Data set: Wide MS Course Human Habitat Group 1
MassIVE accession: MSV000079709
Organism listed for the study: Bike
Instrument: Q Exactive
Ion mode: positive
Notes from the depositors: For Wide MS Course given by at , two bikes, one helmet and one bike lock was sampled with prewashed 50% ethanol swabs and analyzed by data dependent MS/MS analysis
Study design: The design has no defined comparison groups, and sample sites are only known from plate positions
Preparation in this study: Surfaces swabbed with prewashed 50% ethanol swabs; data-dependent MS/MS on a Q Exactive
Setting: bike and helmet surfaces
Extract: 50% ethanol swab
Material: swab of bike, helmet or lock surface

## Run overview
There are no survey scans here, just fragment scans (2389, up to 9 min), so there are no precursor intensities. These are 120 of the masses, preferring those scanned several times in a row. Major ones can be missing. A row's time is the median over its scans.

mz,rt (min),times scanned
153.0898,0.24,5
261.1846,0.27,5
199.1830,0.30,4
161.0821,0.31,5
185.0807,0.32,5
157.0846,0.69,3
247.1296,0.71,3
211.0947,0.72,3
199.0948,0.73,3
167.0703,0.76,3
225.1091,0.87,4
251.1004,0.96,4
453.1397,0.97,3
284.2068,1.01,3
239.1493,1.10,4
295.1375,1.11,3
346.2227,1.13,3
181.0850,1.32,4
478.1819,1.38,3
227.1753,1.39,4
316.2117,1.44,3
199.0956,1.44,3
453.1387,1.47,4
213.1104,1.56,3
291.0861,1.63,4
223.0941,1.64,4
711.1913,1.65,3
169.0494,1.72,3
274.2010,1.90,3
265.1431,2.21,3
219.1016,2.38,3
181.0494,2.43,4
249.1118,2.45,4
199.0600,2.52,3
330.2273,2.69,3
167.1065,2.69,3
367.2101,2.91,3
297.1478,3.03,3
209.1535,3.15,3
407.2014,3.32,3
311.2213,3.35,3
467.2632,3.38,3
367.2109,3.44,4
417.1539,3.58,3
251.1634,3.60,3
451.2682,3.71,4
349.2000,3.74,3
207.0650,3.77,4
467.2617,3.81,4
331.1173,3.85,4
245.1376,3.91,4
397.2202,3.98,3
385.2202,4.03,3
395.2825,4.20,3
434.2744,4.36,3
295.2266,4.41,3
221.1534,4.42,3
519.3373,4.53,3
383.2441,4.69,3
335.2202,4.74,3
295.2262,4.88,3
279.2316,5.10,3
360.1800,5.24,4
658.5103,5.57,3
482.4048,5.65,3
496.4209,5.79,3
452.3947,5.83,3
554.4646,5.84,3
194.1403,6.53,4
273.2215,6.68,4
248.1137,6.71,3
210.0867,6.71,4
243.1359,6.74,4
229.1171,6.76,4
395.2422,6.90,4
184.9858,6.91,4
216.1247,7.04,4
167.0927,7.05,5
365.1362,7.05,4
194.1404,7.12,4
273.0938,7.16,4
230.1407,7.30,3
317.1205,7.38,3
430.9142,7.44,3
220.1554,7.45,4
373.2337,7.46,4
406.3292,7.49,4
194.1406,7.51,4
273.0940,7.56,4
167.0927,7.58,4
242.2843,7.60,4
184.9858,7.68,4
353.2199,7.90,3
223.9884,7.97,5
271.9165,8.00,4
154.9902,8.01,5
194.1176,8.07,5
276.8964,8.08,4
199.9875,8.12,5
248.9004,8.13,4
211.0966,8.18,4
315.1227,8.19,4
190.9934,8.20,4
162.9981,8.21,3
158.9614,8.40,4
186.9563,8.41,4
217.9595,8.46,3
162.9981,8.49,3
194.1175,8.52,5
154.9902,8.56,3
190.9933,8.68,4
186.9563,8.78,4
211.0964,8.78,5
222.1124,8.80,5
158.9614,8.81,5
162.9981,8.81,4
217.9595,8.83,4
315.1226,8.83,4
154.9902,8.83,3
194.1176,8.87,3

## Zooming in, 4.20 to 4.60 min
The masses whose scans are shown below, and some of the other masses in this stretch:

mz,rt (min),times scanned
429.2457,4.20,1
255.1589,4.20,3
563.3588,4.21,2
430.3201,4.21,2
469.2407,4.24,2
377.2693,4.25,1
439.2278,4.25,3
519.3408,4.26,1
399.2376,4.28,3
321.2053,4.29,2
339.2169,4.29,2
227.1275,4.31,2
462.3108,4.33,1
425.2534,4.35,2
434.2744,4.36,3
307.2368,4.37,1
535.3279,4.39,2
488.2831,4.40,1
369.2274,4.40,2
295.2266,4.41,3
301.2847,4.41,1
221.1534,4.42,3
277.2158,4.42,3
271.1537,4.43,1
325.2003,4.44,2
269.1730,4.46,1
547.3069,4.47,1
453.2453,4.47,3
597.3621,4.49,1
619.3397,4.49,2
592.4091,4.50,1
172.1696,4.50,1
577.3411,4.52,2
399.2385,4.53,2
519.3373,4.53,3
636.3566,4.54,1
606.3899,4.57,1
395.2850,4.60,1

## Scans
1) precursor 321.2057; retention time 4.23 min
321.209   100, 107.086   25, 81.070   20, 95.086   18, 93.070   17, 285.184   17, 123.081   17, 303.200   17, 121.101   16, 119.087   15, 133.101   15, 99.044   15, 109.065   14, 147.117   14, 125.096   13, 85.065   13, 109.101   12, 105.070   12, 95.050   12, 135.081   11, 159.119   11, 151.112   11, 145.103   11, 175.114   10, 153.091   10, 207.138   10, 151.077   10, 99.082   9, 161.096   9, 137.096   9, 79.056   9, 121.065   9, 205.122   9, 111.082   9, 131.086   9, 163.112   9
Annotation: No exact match. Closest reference: FA 18:3;O2 ([M+H-H2O]+ 293.2111), shifted by +27.9949 (+CO). Ion formula C19H29O4+. The link is tentative.
Peak assignments:
- 81.070 C6H9+
- 85.065 C5H9O+
- 93.070 C7H9+
- 95.050 C6H7O+
- 95.086 C7H11+
- 99.044 C5H7O2+
- 105.070 C8H9+
- 107.086 C8H11+
- 109.065 C7H9O+
- 109.101 C8H13+
- 121.065 C8H9O+
- 121.101 C9H13+
- 131.086 C10H11+
- 133.101 C10H13+
- 137.096 C9H13O+
- 147.117 C11H15+
- 151.112 C10H15O+
- 153.091 C9H13O2+
- 161.096 C11H13O+
- 163.112 C11H15O+
- 205.122 C13H17O2+
- 321.209 C19H29O4+ (precursor)

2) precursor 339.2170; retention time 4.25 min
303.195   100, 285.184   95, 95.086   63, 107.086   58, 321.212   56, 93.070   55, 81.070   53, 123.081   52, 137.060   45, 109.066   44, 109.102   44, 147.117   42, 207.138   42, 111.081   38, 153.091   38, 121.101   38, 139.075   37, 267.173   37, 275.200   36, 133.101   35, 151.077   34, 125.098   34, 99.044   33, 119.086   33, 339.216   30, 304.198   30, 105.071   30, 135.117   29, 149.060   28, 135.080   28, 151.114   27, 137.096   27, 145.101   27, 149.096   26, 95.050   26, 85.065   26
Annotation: The ion is C19H31O5+.
Peak assignments:
- 81.070 C6H9+
- 85.065 C5H9O+
- 93.070 C7H9+
- 95.050 C6H7O+
- 95.086 C7H11+
- 99.044 C5H7O2+
- 107.086 C8H11+
- 109.102 C8H13+
- 111.081 C7H11O+
- 119.086 C9H11+
- 121.101 C9H13+
- 133.101 C10H13+
- 135.117 C10H15+
- 137.060 C8H9O2+
- 137.096 C9H13O+
- 139.075 C8H11O2+
- 145.101 C11H13+
- 147.117 C11H15+
- 149.060 C9H9O2+
- 149.096 C10H13O+
- 153.091 C9H13O2+
- 207.138 C13H19O2+
- 267.173 C19H23O+
- 275.200 C18H27O2+ (CH2O2 + H2O lost)
- 285.184 C19H25O2+ (3 H2O lost)
- 303.195 C19H27O3+ (2 H2O lost)
- 339.216 C19H31O5+ (precursor)

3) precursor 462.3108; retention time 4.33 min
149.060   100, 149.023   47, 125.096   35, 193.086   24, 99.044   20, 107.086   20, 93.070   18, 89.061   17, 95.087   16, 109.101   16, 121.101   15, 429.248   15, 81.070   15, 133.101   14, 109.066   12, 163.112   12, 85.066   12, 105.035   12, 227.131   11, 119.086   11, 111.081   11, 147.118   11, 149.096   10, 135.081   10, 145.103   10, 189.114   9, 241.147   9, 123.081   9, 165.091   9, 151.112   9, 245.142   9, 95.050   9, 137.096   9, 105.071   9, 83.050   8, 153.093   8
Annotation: By mass alone: 151.112 C10H15O+, 149.096 C10H13O+, 137.096 C9H13O+, 133.101 C10H13+, 121.101 C9H13+, 119.086 C9H11+, 111.081 C7H11O+, 109.101 C8H13+, 107.086 C8H11+, 99.044 C5H7O2+, 95.050 C6H7O+, 93.070 C7H9+, 83.050 C5H7O+, 81.070 C6H9+.

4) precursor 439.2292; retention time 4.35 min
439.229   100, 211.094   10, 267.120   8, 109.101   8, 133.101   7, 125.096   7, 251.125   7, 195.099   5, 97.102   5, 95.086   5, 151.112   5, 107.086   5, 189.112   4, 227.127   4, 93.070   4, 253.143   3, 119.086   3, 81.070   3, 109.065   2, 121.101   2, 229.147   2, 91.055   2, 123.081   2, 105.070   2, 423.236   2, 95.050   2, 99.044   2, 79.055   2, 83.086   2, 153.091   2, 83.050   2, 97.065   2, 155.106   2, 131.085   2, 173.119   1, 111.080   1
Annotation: Ion C21H36NaO8+, likely [M+Na]+ of C21H36O8; structure open.
Peak assignments:
- 79.055 C6H7+
- 81.070 C6H9+
- 83.050 C5H7O+
- 83.086 C6H11+
- 91.055 C7H7+
- 93.070 C7H9+
- 95.050 C6H7O+
- 95.086 C7H11+
- 97.065 C6H9O+
- 97.102 C7H13+
- 99.044 C5H7O2+
- 105.070 C8H9+
- 107.086 C8H11+
- 109.065 C7H9O+
- 109.101 C8H13+
- 111.080 C7H11O+
- 119.086 C9H11+
- 121.101 C9H13+
- 131.085 C10H11+
- 133.101 C10H13+
- 151.112 C10H15O+
- 153.091 C9H13O2+
- 155.106 C9H15O2+
- 189.112 C9H17O4+
- 195.099 C9H16NaO3+
- 211.094 C9H16NaO4+
- 227.127 C12H19O4+
- 251.125 C12H20NaO4+
- 253.143 C14H21O4+
- 267.120 C12H20NaO5+
- 439.229 C21H36NaO8+ (precursor)

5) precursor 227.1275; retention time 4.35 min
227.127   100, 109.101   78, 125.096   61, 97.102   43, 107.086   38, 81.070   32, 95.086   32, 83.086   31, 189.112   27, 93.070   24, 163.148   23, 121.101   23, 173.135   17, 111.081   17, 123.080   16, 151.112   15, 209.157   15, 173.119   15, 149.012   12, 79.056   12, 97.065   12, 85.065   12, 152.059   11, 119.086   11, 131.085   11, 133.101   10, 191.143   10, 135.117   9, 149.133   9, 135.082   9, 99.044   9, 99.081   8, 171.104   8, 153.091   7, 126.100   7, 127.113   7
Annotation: The ion is C12H19O4+.
Peak assignments:
- 81.070 C6H9+
- 83.086 C6H11+
- 85.065 C5H9O+
- 93.070 C7H9+
- 95.086 C7H11+
- 97.065 C6H9O+
- 97.102 C7H13+
- 99.044 C5H7O2+
- 99.081 C6H11O+
- 107.086 C8H11+
- 109.101 C8H13+
- 111.081 C7H11O+
- 119.086 C9H11+
- 121.101 C9H13+
- 131.085 C10H11+
- 133.101 C10H13+ (C2H6O4 lost)
- 135.117 C10H15+ (C2H4O4 lost)
- 149.133 C11H17+ (CH2O4 lost)
- 151.112 C10H15O+ (C2H4O3 lost)
- 153.091 C9H13O2+ (C3H6O2 lost)
- 189.112 C9H17O4+ (C3H2 lost)
- 227.127 C12H19O4+ (precursor)

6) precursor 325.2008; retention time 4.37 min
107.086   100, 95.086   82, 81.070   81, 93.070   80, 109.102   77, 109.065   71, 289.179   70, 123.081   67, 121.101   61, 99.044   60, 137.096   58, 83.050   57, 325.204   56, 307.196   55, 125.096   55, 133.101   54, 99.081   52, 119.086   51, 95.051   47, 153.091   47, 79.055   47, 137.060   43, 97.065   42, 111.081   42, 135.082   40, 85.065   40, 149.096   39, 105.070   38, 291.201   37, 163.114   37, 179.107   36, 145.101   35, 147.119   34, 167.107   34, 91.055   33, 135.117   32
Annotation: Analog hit: FA 18:3;O2 | [M+H-H2O]+ | delta +31.9898 | +O2. Ion formula C18H29O5+. Treat the relationship as a lead only.
Peak assignments:
- 79.055 C6H7+
- 81.070 C6H9+
- 83.050 C5H7O+
- 85.065 C5H9O+
- 91.055 C7H7+
- 93.070 C7H9+
- 95.086 C7H11+
- 97.065 C6H9O+
- 99.044 C5H7O2+
- 105.070 C8H9+
- 107.086 C8H11+
- 109.065 C7H9O+
- 109.102 C8H13+
- 111.081 C7H11O+
- 119.086 C9H11+
- 121.101 C9H13+
- 133.101 C10H13+
- 135.117 C10H15+
- 137.060 C8H9O2+
- 137.096 C9H13O+
- 145.101 C11H13+
- 149.096 C10H13O+
- 153.091 C9H13O2+
- 167.107 C10H15O2+
- 179.107 C11H15O2+
- 325.204 C18H29O5+ (precursor)

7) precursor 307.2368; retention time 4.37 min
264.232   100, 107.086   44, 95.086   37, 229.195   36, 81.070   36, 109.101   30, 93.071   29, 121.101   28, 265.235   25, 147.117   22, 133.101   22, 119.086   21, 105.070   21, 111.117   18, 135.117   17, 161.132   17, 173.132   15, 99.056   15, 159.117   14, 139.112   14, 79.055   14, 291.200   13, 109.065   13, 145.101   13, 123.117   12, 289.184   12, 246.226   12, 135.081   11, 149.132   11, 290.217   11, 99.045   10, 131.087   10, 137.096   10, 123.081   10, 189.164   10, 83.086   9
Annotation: Best ion formula, uncertain: C18H31N2O2+. This ion alone may not settle the call.
Peak assignments:
- 79.055 C6H7+
- 81.070 C6H9+
- 83.086 C6H11+
- 95.086 C7H11+
- 99.045 C5H7O2+
- 99.056 C4H7N2O+
- 105.070 C8H9+
- 107.086 C8H11+
- 109.065 C7H9O+
- 109.101 C8H13+
- 111.117 C8H15+
- 119.086 C9H11+
- 121.101 C9H13+
- 123.117 C9H15+
- 133.101 C10H13+
- 135.117 C10H15+
- 137.096 C9H13O+
- 139.112 C9H15O+
- 145.101 C11H13+
- 147.117 C11H15+
- 149.132 C11H17+
- 159.117 C12H15+
- 161.132 C12H17+
- 173.132 C13H17+
- 189.164 C14H21+
- 229.195 C17H25+ (CH6N2O2 lost)
- 264.232 C17H30NO+ (HNCO lost)

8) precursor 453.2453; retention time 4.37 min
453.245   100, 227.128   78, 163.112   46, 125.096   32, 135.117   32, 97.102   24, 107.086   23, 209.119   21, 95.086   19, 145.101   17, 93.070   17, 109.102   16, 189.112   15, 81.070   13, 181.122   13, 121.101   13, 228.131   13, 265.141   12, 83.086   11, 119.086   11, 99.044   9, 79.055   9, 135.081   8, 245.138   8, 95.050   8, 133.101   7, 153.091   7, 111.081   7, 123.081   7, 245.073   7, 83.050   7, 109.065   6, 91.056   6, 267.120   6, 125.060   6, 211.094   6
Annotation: The ion is C22H38NaO8+. This ion alone may not settle the call.
Peak assignments:
- 79.055 C6H7+
- 81.070 C6H9+
- 83.050 C5H7O+
- 83.086 C6H11+
- 93.070 C7H9+
- 95.050 C6H7O+
- 95.086 C7H11+
- 97.102 C7H13+
- 99.044 C5H7O2+
- 107.086 C8H11+
- 109.065 C7H9O+
- 109.102 C8H13+
- 111.081 C7H11O+
- 119.086 C9H11+
- 121.101 C9H13+
- 125.060 C7H9O2+
- 133.101 C10H13+
- 135.117 C10H15+
- 145.101 C11H13+
- 153.091 C9H13O2+
- 163.112 C11H15O+
- 181.122 C11H17O2+
- 189.112 C9H17O4+
- 211.094 C9H16NaO4+
- 227.128 C12H19O4+
- 245.138 C12H21O5+
- 265.141 C13H22NaO4+
- 267.120 C12H20NaO5+
- 453.245 C22H38NaO8+ (precursor)

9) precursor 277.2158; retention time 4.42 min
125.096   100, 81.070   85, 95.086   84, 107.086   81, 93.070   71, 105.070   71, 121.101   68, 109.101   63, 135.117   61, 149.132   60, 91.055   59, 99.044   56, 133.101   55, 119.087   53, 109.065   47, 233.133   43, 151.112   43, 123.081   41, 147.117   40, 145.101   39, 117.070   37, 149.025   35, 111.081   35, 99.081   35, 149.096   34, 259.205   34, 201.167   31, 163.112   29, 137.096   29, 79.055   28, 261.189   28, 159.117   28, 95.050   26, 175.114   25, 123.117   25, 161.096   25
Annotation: The ion is C18H29O2+.
Peak assignments:
- 79.055 C6H7+
- 81.070 C6H9+
- 91.055 C7H7+
- 93.070 C7H9+
- 95.050 C6H7O+
- 95.086 C7H11+
- 99.044 C5H7O2+
- 99.081 C6H11O+
- 105.070 C8H9+
- 107.086 C8H11+
- 109.065 C7H9O+
- 109.101 C8H13+
- 111.081 C7H11O+
- 117.070 C9H9+
- 121.101 C9H13+
- 123.117 C9H15+
- 133.101 C10H13+
- 135.117 C10H15+
- 137.096 C9H13O+
- 145.101 C11H13+
- 147.117 C11H15+
- 149.096 C10H13O+
- 149.132 C11H17+
- 151.112 C10H15O+
- 159.117 C12H15+
- 161.096 C11H13O+
- 163.112 C11H15O+
- 259.205 C18H27O+ (H2O lost)

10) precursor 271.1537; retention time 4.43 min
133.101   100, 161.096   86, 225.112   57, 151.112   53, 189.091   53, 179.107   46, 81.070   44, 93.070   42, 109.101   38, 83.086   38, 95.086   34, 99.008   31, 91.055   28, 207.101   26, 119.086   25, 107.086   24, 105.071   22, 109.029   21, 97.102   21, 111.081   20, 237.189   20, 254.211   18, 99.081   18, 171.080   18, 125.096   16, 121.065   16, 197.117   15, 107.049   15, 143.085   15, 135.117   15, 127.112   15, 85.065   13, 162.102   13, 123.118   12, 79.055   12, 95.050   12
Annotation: A weak lead: FA 12:3;O3 ethyl ester, C14H22O5, [M+H]+.
Peak assignments:
- 79.055 C6H7+
- 81.070 C6H9+
- 83.086 C6H11+
- 85.065 C5H9O+
- 91.055 C7H7+
- 93.070 C7H9+
- 95.050 C6H7O+
- 95.086 C7H11+
- 97.102 C7H13+
- 99.008 C4H3O3+
- 99.081 C6H11O+
- 107.049 C7H7O+
- 107.086 C8H11+
- 109.029 C6H5O2+
- 109.101 C8H13+
- 111.081 C7H11O+
- 119.086 C9H11+
- 121.065 C8H9O+
- 127.112 C8H15O+
- 133.101 C10H13+
- 135.117 C10H15+
- 143.085 C11H11+
- 151.112 C10H15O+
- 161.096 C11H13O+
- 171.080 C12H11O+
- 179.107 C11H15O2+ (C3H8O3 lost)
- 189.091 C12H13O2+
- 197.117 C11H17O3+ (C3H6O2 lost)
- 207.101 C12H15O3+
- 225.112 C12H17O4+ (C2H6O lost)

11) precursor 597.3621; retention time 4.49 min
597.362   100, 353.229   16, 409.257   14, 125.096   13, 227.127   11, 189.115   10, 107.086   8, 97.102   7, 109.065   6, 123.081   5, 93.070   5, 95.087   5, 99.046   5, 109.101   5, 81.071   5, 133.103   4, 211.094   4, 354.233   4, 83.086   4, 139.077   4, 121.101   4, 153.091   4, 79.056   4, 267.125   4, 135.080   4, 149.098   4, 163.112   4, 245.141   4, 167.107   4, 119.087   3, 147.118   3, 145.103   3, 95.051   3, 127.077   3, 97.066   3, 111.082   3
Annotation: By mass alone: 121.101 C9H13+, 109.101 C8H13+, 109.065 C7H9O+, 107.086 C8H11+, 97.102 C7H13+, 93.070 C7H9+, 83.086 C6H11+, 81.071 C6H9+.

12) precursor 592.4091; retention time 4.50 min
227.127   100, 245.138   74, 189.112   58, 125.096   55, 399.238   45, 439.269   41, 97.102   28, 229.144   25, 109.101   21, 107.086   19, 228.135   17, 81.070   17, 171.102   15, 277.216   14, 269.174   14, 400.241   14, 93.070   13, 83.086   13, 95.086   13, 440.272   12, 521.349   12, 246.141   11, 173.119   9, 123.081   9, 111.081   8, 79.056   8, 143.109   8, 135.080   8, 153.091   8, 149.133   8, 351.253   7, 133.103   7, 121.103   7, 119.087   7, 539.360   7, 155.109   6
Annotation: By mass alone: 149.133 C11H17+, 111.081 C7H11O+, 109.101 C8H13+, 107.086 C8H11+, 97.102 C7H13+, 95.086 C7H11+, 93.070 C7H9+, 83.086 C6H11+, 81.070 C6H9+.

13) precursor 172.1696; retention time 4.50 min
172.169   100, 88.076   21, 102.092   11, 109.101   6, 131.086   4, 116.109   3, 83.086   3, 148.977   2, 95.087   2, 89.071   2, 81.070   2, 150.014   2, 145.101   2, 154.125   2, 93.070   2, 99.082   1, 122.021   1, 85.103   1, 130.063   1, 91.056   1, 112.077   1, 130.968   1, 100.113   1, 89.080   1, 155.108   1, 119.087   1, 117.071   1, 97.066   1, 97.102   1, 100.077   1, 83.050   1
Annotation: Best ion formula, uncertain: C10H22NO+. The call may need more than this one scan.
Structure candidates for C10H21NO [M+H]+, most likely first:
- Decanamide, CCCCCCCCCC(N)=O: 13%
- other: 87%
Peak assignments:
- 81.070 C6H9+
- 83.086 C6H11+ (C4H11NO lost)
- 88.076 C4H10NO+ (C6H12 lost)
- 93.070 C7H9+
- 102.092 C5H12NO+ (C5H10 lost)
- 109.101 C8H13+
- 172.169 C10H22NO+ (precursor)

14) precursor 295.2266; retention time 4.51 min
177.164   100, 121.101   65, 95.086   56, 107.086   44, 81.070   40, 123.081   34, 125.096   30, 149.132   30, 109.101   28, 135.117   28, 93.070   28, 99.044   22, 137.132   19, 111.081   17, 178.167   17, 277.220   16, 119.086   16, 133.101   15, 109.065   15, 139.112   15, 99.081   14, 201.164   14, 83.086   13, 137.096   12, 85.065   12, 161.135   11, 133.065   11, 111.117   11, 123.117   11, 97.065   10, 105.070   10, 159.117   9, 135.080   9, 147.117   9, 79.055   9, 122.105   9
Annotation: Ion C18H31O3+, likely [M+H]+ of C18H30O3; structure open.
Peak assignments:
- 79.055 C6H7+
- 81.070 C6H9+
- 83.086 C6H11+
- 85.065 C5H9O+
- 93.070 C7H9+
- 95.086 C7H11+
- 97.065 C6H9O+
- 99.044 C5H7O2+
- 99.081 C6H11O+
- 105.070 C8H9+
- 107.086 C8H11+
- 109.065 C7H9O+
- 109.101 C8H13+
- 111.081 C7H11O+
- 111.117 C8H15+
- 119.086 C9H11+
- 121.101 C9H13+
- 123.117 C9H15+
- 133.065 C9H9O+
- 133.101 C10H13+
- 135.117 C10H15+
- 137.096 C9H13O+
- 137.132 C10H17+
- 139.112 C9H15O+
- 147.117 C11H15+
- 149.132 C11H17+
- 159.117 C12H15+
- 177.164 C13H21+
- 201.164 C15H21+

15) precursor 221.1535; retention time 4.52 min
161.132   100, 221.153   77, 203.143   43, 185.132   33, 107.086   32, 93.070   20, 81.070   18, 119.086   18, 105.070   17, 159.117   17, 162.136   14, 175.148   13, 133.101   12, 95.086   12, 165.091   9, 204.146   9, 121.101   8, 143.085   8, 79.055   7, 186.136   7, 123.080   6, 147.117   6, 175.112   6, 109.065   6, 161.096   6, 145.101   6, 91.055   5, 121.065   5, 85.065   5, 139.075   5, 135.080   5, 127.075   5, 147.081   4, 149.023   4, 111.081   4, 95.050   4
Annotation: The ion is C14H21O2+.
Peak assignments:
- 79.055 C6H7+
- 81.070 C6H9+
- 85.065 C5H9O+
- 91.055 C7H7+
- 93.070 C7H9+
- 95.086 C7H11+
- 105.070 C8H9+
- 107.086 C8H11+
- 109.065 C7H9O+
- 119.086 C9H11+
- 121.065 C8H9O+
- 121.101 C9H13+
- 127.075 C7H11O2+ (C7H10 lost)
- 133.101 C10H13+ (C4H8O2 lost)
- 139.075 C8H11O2+ (C6H10 lost)
- 143.085 C11H11+
- 145.101 C11H13+ (C3H8O2 lost)
- 147.081 C10H11O+ (C4H10O lost)
- 147.117 C11H15+ (C3H6O2 lost)
- 159.117 C12H15+ (C2H6O2 lost)
- 161.096 C11H13O+ (C3H8O lost)
- 161.132 C12H17+ (C2H4O2 lost)
- 165.091 C10H13O2+ (C4H8 lost)
- 175.112 C12H15O+ (C2H6O lost)
- 175.148 C13H19+ (CH2O2 lost)
- 185.132 C14H17+ (2 H2O lost)
- 203.143 C14H19O+ (H2O lost)
- 221.153 C14H21O2+ (precursor)

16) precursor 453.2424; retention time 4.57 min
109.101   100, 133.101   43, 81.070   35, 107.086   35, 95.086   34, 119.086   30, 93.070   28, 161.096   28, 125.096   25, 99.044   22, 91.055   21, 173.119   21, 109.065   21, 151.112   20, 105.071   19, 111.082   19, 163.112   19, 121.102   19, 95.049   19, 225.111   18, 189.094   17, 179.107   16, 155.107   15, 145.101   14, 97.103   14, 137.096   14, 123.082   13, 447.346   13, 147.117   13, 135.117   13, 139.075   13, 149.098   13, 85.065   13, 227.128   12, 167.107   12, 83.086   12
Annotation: By mass alone: 167.107 C10H15O2+, 163.112 C11H15O+, 155.107 C9H15O2+, 147.117 C11H15+, 145.101 C11H13+, 137.096 C9H13O+, 135.117 C10H15+, 133.101 C10H13+, 121.102 C9H13+, 119.086 C9H11+, 109.101 C8H13+, 109.065 C7H9O+, 107.086 C8H11+, 99.044 C5H7O2+, 95.086 C7H11+, 95.049 C6H7O+, 93.070 C7H9+, 91.055 C7H7+, 85.065 C5H9O+, 83.086 C6H11+, 81.070 C6H9+.

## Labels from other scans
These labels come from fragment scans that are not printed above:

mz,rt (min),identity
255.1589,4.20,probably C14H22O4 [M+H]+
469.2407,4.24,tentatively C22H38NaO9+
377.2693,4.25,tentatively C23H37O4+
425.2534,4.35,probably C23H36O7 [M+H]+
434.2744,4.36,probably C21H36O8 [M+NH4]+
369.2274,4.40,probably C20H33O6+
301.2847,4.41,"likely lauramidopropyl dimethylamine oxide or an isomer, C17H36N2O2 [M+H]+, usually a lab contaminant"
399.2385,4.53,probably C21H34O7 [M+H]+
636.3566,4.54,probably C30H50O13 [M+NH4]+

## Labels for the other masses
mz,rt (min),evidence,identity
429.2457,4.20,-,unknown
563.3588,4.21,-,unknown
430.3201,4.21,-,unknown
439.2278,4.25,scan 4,probably C21H36O8 [M+Na]+
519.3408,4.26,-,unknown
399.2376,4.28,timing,probably [M+H-H2O]+ of the molecule that gives 434.2744 (C21H36O8)
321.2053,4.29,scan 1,C19H29O4+
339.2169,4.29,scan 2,C19H31O5+
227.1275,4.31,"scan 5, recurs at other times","C12H19O4+ (perhaps background, or a peak's tail)"
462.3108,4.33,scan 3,unknown
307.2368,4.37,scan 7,tentatively C18H31N2O2+
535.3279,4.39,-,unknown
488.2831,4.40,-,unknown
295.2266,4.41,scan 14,probably C18H30O3 [M+H]+
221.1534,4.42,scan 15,C14H21O2+
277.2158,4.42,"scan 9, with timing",probably [M+H-H2O]+ of the molecule that gives 295.2266 (C18H30O3)
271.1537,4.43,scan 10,"tentatively FA 12:3;O3 ethyl ester, C14H22O5 [M+H]+"
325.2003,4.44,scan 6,C18H29O5+
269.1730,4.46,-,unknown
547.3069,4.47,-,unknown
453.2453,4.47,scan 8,probably C22H38NaO8+
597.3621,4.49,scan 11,unknown
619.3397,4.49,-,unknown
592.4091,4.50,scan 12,unknown
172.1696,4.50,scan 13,tentatively C10H22NO+
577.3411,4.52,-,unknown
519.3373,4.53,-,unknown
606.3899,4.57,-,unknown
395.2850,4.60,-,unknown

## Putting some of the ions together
- At 4.36 min, 2 masses probably come from one molecule, C21H36O8: 434.2744 [M+NH4]+ and 399.2376 [M+H-H2O]+.
- At 4.41 min, 2 masses probably come from one molecule, C18H30O3: 295.2266 [M+H]+ and 277.2158 [M+H-H2O]+.